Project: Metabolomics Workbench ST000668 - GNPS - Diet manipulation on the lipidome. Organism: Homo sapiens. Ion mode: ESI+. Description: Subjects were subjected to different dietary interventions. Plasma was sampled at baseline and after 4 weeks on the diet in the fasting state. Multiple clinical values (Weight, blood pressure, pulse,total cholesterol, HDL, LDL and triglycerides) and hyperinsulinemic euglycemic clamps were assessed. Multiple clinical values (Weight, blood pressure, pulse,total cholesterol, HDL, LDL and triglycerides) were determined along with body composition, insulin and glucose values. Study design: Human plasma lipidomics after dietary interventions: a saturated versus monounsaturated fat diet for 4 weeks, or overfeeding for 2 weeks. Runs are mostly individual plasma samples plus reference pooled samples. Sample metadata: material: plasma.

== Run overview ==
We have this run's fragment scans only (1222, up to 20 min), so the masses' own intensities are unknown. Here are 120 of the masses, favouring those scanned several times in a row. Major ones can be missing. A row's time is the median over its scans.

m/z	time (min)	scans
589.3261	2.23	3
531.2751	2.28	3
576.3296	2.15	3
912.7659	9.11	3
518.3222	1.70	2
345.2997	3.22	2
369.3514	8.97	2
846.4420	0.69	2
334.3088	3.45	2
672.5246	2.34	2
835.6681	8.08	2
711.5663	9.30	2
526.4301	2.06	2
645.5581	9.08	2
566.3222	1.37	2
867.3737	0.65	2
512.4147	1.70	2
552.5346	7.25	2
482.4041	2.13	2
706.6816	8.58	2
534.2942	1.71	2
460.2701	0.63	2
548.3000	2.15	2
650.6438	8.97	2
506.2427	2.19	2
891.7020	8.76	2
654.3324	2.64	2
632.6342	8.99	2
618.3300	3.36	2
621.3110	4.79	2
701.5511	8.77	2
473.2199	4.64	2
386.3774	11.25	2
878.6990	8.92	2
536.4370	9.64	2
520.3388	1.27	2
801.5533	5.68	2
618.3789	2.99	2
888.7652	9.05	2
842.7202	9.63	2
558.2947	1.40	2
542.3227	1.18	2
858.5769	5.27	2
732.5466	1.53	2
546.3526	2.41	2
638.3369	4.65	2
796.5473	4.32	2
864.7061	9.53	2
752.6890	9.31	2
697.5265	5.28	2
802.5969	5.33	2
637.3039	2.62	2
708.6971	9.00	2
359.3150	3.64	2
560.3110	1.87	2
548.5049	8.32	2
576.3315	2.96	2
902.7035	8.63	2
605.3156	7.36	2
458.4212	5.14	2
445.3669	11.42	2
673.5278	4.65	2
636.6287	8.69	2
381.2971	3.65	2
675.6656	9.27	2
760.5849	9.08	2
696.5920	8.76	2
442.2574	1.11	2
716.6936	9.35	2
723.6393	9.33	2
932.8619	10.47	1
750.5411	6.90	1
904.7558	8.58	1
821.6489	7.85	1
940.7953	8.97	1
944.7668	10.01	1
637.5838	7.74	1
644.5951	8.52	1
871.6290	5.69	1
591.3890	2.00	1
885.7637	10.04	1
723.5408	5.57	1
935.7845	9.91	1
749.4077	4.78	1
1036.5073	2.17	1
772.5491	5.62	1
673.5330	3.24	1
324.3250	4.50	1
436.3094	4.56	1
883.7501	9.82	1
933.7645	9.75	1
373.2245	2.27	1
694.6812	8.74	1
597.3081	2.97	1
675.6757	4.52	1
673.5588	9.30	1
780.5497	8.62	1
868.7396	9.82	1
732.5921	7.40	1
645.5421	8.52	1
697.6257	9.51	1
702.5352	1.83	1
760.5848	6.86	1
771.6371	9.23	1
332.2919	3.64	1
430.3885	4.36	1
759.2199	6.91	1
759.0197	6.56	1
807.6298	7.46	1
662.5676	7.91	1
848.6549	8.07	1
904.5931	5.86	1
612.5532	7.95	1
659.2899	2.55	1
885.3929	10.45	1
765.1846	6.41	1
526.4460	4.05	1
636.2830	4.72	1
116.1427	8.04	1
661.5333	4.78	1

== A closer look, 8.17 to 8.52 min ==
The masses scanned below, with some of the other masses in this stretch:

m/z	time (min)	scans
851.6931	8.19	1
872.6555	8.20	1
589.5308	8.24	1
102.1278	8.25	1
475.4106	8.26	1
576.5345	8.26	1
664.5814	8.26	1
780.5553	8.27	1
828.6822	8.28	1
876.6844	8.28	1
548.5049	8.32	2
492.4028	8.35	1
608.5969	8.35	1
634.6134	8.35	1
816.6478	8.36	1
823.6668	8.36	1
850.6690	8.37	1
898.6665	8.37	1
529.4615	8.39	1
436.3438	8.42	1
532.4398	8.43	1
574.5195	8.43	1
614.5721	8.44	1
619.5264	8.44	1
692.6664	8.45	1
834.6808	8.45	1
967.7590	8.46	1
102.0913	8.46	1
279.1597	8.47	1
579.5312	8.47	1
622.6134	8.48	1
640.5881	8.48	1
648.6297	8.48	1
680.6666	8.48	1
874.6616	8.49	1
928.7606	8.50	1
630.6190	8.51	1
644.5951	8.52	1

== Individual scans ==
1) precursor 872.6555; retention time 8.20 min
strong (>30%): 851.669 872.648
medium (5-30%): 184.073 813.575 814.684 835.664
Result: Tentative composition C50H92NNaO7P+. This ion alone may not settle the call. Much of the strong signal is not assigned to this ion.

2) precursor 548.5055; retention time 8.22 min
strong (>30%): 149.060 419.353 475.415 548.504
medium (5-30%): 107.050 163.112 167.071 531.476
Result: Likely Irganox 1076, CCCCCCCCCCCCCCCCCCOC(=O)CCc1cc(C(C)(C)C)c(O)c(C(C)(C)C)c1 or a close isomer (C35H62O3, [M+NH4]+).
Assigned peaks: m/z 107.050 C7H7O+; m/z 149.060 C9H9O2+; m/z 163.112 C11H15O+; m/z 167.071 C9H11O3+; m/z 419.353 C27H47O3+; m/z 475.415 C31H55O3+ (C4H11N lost); m/z 531.476 C35H63O3+ (NH3 lost); m/z 548.504 C35H66NO3+ (precursor)

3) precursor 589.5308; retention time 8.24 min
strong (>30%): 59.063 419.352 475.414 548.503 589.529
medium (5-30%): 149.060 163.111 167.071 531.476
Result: Ion formula C37H69N2O3+; adduct and structure open. This ion alone may not settle the call.
Assigned peaks: m/z 149.060 C9H9O2+; m/z 163.111 C11H15O+; m/z 167.071 C9H11O3+; m/z 419.352 C27H47O3+; m/z 475.414 C31H55O3+; m/z 531.476 C35H63O3+ (C2H6N2 lost); m/z 548.503 C35H66NO3+ (C2H3N lost); m/z 589.529 C37H69N2O3+ (precursor)

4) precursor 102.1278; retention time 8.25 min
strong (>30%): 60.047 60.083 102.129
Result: Tentative composition C6H16N+. Much of the strong signal is not assigned to this ion.

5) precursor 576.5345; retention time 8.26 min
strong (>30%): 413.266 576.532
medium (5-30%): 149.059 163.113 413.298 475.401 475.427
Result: Tentative composition C37H70NO3+. A better scan would help confirm this. Much of the strong signal is not assigned to this ion.

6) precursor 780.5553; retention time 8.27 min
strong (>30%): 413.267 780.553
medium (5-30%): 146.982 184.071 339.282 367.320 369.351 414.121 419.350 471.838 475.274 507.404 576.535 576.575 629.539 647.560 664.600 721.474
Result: Tentative composition C44H79NO8P+.
Assigned peaks: m/z 367.320 C23H43O3+; m/z 369.351 C27H45+; m/z 419.350 C27H47O3+; m/z 507.404 C31H55O5+; m/z 576.535 C37H70NO3+; m/z 647.560 C41H75O5+; m/z 780.553 C44H79NO8P+ (precursor)

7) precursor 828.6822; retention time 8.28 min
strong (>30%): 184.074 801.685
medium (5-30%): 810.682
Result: Lipid: PC O-40:2 (C48H94NO7P, [M+H]+).
Assigned peaks: m/z 184.074 C5H15NO4P+

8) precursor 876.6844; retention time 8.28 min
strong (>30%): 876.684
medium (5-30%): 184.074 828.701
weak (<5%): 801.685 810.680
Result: Tentative composition C52H95NO7P+.

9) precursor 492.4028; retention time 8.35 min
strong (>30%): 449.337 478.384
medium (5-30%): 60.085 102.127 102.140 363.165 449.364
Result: Tentative composition C30H54NO4+. A better scan would help confirm this. Much of the strong signal is not assigned to this ion.

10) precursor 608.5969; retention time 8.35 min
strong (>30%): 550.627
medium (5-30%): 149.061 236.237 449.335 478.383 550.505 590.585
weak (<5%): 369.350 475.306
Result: Ion formula C39H78NO3+; adduct and structure open. Much of the strong signal is not assigned to this ion.

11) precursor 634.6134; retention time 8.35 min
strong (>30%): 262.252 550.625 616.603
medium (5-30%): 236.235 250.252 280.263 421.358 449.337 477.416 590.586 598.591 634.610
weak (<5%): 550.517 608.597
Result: Ion formula C41H80NO3+; adduct and structure open. A better scan would help confirm this.
Assigned peaks: m/z 250.252 C17H32N+; m/z 262.252 C18H32N+; m/z 280.263 C18H34NO+; m/z 550.517 C35H68NO3+ (C6H12 lost); m/z 590.586 C39H76NO2+ (C2H4O lost); m/z 598.591 C41H76NO+ (2 H2O lost); m/z 608.597 C39H78NO3+ (C2H2 lost); m/z 616.603 C41H78NO2+ (H2O lost); m/z 634.610 C41H80NO3+ (precursor)

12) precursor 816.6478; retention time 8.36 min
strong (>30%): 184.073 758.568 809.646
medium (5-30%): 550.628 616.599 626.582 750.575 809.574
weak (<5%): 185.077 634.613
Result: Level 3: PC 38:1 | C46H90NO8P | [M+H]+.
Assigned peaks: m/z 184.073 C5H15NO4P+; m/z 550.628 C38H80N+; m/z 634.613 C41H80NO3+; m/z 758.568 C42H81NO8P+ (C4H10 lost)

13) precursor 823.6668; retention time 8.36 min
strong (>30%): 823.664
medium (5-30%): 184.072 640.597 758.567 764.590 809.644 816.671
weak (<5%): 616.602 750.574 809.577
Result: Ion formula C46H93N2NaO6P+; adduct and structure open.

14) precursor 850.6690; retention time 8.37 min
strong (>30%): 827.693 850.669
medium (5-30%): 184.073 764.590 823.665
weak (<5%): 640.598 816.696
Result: Tentative composition C50H93NO7P+.

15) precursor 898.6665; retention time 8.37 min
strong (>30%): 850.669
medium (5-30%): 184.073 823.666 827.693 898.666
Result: A weak lead: PC O-44:6, C52H94NO7P, [M+Na]+. This ion alone may not settle the call.

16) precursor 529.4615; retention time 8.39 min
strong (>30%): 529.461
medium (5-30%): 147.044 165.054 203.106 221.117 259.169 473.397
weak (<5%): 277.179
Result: Tentatively CCCCCCCCCCCCCCCCCCOC(=O)C=Cc1cc(C(C)(C)C)c(O)c(C(C)(C)C)c1 or a related isomer (C35H60O3, [M+H]+). Likely class: Fatty Acyls.
Assigned peaks: m/z 147.044 C9H7O2+; m/z 165.054 C9H9O3+; m/z 203.106 C13H15O2+; m/z 221.117 C13H17O3+; m/z 259.169 C17H23O2+; m/z 277.179 C17H25O3+; m/z 473.397 C31H53O3+ (C4H8 lost); m/z 529.461 C35H61O3+ (precursor)

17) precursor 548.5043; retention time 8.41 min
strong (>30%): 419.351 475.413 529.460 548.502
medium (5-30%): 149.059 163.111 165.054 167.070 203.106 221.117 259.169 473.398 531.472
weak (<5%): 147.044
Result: Formula candidates: C35H66NO3+ 0.64. The first would be C35H65NO3 as [M+H]+. Assuming C35H66NO3+: peaks explained: 475.413 C31H55O3+, 419.351 C27H47O3+, 259.169 C17H23O2+, 221.117 C13H17O3+, 203.106 C13H15O2+, 167.070 C9H11O3+, 165.054 C9H9O3+, 163.111 C11H15O+, 149.059 C9H9O2+, 147.044 C9H7O2+. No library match.

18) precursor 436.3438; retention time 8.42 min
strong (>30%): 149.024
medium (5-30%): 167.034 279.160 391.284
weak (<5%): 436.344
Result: Likely formula C26H42O4 ([M+NH4]+, ion C26H46NO4+). Likely class: Benzene and substituted derivatives. A better scan would help confirm this.
Assigned peaks: m/z 149.024 C8H5O3+; m/z 167.034 C8H7O4+; m/z 279.160 C16H23O4+; m/z 391.284 C24H39O4+ (C2H7N lost); m/z 436.344 C26H46NO4+ (precursor)

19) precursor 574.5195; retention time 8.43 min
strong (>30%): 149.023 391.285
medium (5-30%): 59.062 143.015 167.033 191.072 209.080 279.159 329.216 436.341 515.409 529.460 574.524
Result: Ion formula C37H68NO3+; adduct and structure open. A better scan would help confirm this.

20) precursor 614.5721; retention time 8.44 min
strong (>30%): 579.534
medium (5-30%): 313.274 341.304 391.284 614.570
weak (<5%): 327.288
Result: [M+NH4]+ of DG 16:0_18:0, C37H72O5 (rule-based lipid annotation). The spectrum gives chain length, not branching or attachment site.
Assigned peaks: m/z 313.274 C19H37O3+; m/z 327.288 C20H39O3+; m/z 341.304 C21H41O3+; m/z 579.534 C37H71O4+ (H2O + NH3 lost); m/z 614.570 C37H76NO5+ (precursor)

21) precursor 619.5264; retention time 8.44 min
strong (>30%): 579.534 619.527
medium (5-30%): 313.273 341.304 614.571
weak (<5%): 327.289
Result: Comes out with scan 20, and together they fit one molecule, C37H72O5, as [M+NH4]+ there and [M+Na]+ here. So this ion is probably C37H72NaO5+.
Assigned peaks: m/z 313.273 C19H37O3+; m/z 327.289 C20H39O3+; m/z 341.304 C21H41O3+; m/z 619.527 C37H72NaO5+ (precursor)

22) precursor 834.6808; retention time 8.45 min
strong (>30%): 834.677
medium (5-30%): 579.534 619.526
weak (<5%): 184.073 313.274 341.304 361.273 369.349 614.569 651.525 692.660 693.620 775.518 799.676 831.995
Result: [M+Na]+ of HexCer 42:1;O2, C48H93NO8. This ion alone may not settle the call.
Assigned peaks: m/z 313.274 C19H37O3+; m/z 341.304 C21H41O3+; m/z 614.569 C37H76NO5+; m/z 619.526 C37H72NaO5+; m/z 693.620 C47H81O3+; m/z 834.677 C48H93NNaO8+ (precursor)

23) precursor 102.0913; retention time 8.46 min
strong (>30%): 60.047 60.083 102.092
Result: Tentative composition C5H12NO+.

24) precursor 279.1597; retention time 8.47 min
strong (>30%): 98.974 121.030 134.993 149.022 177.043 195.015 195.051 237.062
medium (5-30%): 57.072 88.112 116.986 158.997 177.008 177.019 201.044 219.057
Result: Likely formula C16H22O4 ([M+H]+, ion C16H23O4+). Much of the strong signal is not assigned to this ion.

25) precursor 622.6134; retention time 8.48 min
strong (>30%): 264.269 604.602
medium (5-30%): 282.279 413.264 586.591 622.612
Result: Cer 18:1;O2/22:0, C40H79NO3, [M+H]+; ceramide by its class-specific fragments.
Assigned peaks: m/z 264.269 C18H34N+; m/z 282.279 C18H36NO+; m/z 586.591 C40H76NO+ (2 H2O lost); m/z 604.602 C40H78NO2+ (H2O lost); m/z 622.612 C40H80NO3+ (precursor)

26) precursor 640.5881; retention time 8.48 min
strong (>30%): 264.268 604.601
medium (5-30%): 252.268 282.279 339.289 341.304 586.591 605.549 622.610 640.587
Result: Ion formula C39H78NO5+; adduct and structure open. Likely class: Glycerolipids.
Assigned peaks: m/z 252.268 C17H34N+; m/z 264.268 C18H34N+; m/z 282.279 C18H36NO+; m/z 339.289 C21H39O3+; m/z 341.304 C21H41O3+; m/z 605.549 C39H73O4+ (H2O + NH3 lost); m/z 640.587 C39H78NO5+ (precursor)

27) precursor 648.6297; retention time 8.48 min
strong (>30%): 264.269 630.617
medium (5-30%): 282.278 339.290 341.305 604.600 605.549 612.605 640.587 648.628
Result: Lipid: Cer 18:1;O2/24:1 (C42H81NO3, [M+H]+).
Assigned peaks: m/z 264.269 C18H34N+; m/z 282.278 C18H36NO+; m/z 339.290 C21H39O3+; m/z 341.305 C21H41O3+; m/z 604.600 C40H78NO2+ (C2H4O lost); m/z 612.605 C42H78NO+ (2 H2O lost); m/z 630.617 C42H80NO2+ (H2O lost); m/z 648.628 C42H82NO3+ (precursor)

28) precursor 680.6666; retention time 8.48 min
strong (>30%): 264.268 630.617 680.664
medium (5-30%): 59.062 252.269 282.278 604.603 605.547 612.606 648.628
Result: Losses from the precursor: C5H8 to 612.606. Formula candidates: C42H86N3O3+ 0.74. The first would be C42H85N3O3 as [M+H]+. Assuming C42H86N3O3+: fragment formulas: 604.603 C40H78NO2+, 282.278 C18H36NO+, 264.268 C18H34N+, 252.269 C17H34N+. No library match.

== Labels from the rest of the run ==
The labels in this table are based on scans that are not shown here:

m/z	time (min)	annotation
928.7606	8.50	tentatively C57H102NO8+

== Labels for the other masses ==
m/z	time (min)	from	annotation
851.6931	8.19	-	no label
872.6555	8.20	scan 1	tentatively C50H92NNaO7P+ (the spectrum may be mixed)
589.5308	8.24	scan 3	probably C37H69N2O3+
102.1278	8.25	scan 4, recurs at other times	tentatively C6H16N+ (the spectrum may be mixed) (perhaps background, or a peak's tail)
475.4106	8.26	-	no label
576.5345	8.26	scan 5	tentatively C37H70NO3+ (the spectrum may be mixed)
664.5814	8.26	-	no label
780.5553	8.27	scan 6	tentatively C44H79NO8P+
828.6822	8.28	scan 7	PC O-40:2, C48H94NO7P [M+H]+
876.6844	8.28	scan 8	tentatively C52H95NO7P+
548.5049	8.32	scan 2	likely Irganox 1076 or an isomer, C35H62O3 [M+NH4]+, usually a lab contaminant
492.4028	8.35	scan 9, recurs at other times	tentatively C30H54NO4+ (the spectrum may be mixed) (perhaps background, or a peak's tail)
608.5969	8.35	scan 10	probably C39H78NO3+ (the spectrum may be mixed)
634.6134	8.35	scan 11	probably C41H80NO3+
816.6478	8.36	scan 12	PC 38:1, C46H90NO8P [M+H]+
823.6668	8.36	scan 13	probably C46H93N2NaO6P+
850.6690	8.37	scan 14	tentatively C50H93NO7P+
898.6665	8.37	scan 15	tentatively PC O-44:6, C52H94NO7P [M+Na]+
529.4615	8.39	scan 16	tentatively CCCCCCCCCCCCCCCCCCOC(=O)C=Cc1cc(C(C)(C)C)c(O)c(C(C)(C)C)c1 or an isomer, C35H60O3 [M+H]+, usually a lab contaminant
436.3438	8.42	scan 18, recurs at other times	probably C26H42O4 [M+NH4]+ (perhaps background, or a peak's tail)
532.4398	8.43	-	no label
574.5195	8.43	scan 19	probably C37H68NO3+
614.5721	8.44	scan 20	DG 16:0_18:0, C37H72O5 [M+NH4]+
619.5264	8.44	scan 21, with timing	probably [M+Na]+ of the molecule that gives 614.5721 (DG 16:0_18:0)
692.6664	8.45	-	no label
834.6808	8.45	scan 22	likely HexCer 42:1;O2, C48H93NO8 [M+Na]+
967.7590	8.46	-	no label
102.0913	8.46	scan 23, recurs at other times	tentatively C5H12NO+ (perhaps background, or a peak's tail)
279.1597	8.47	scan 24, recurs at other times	probably C16H22O4 [M+H]+ (the spectrum may be mixed) (perhaps background, or a peak's tail)
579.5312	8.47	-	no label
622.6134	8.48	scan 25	Cer 18:1;O2/22:0, C40H79NO3 [M+H]+
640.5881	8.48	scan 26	C39H78NO5+
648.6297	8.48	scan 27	Cer 18:1;O2/24:1, C42H81NO3 [M+H]+
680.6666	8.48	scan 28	no label
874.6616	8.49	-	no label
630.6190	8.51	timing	probably [M+H-H2O]+ of the molecule that gives 648.6297 (Cer 18:1;O2/24:1)
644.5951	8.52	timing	probably [M+Na]+ of the molecule that gives 622.6134 (Cer 18:1;O2/22:0)

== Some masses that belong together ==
- At 8.44 min, 2 masses probably come from one molecule, DG 16:0_18:0 (C37H72O5): 614.5721 [M+NH4]+ and 619.5264 [M+Na]+.
- At 8.48 min, 2 masses probably come from one molecule, Cer 18:1;O2/22:0 (C40H79NO3): 622.6134 [M+H]+ and 644.5951 [M+Na]+.
- At 8.48 min, 2 masses probably come from one molecule, Cer 18:1;O2/24:1 (C42H81NO3): 648.6297 [M+H]+ and 630.6190 [M+H-H2O]+.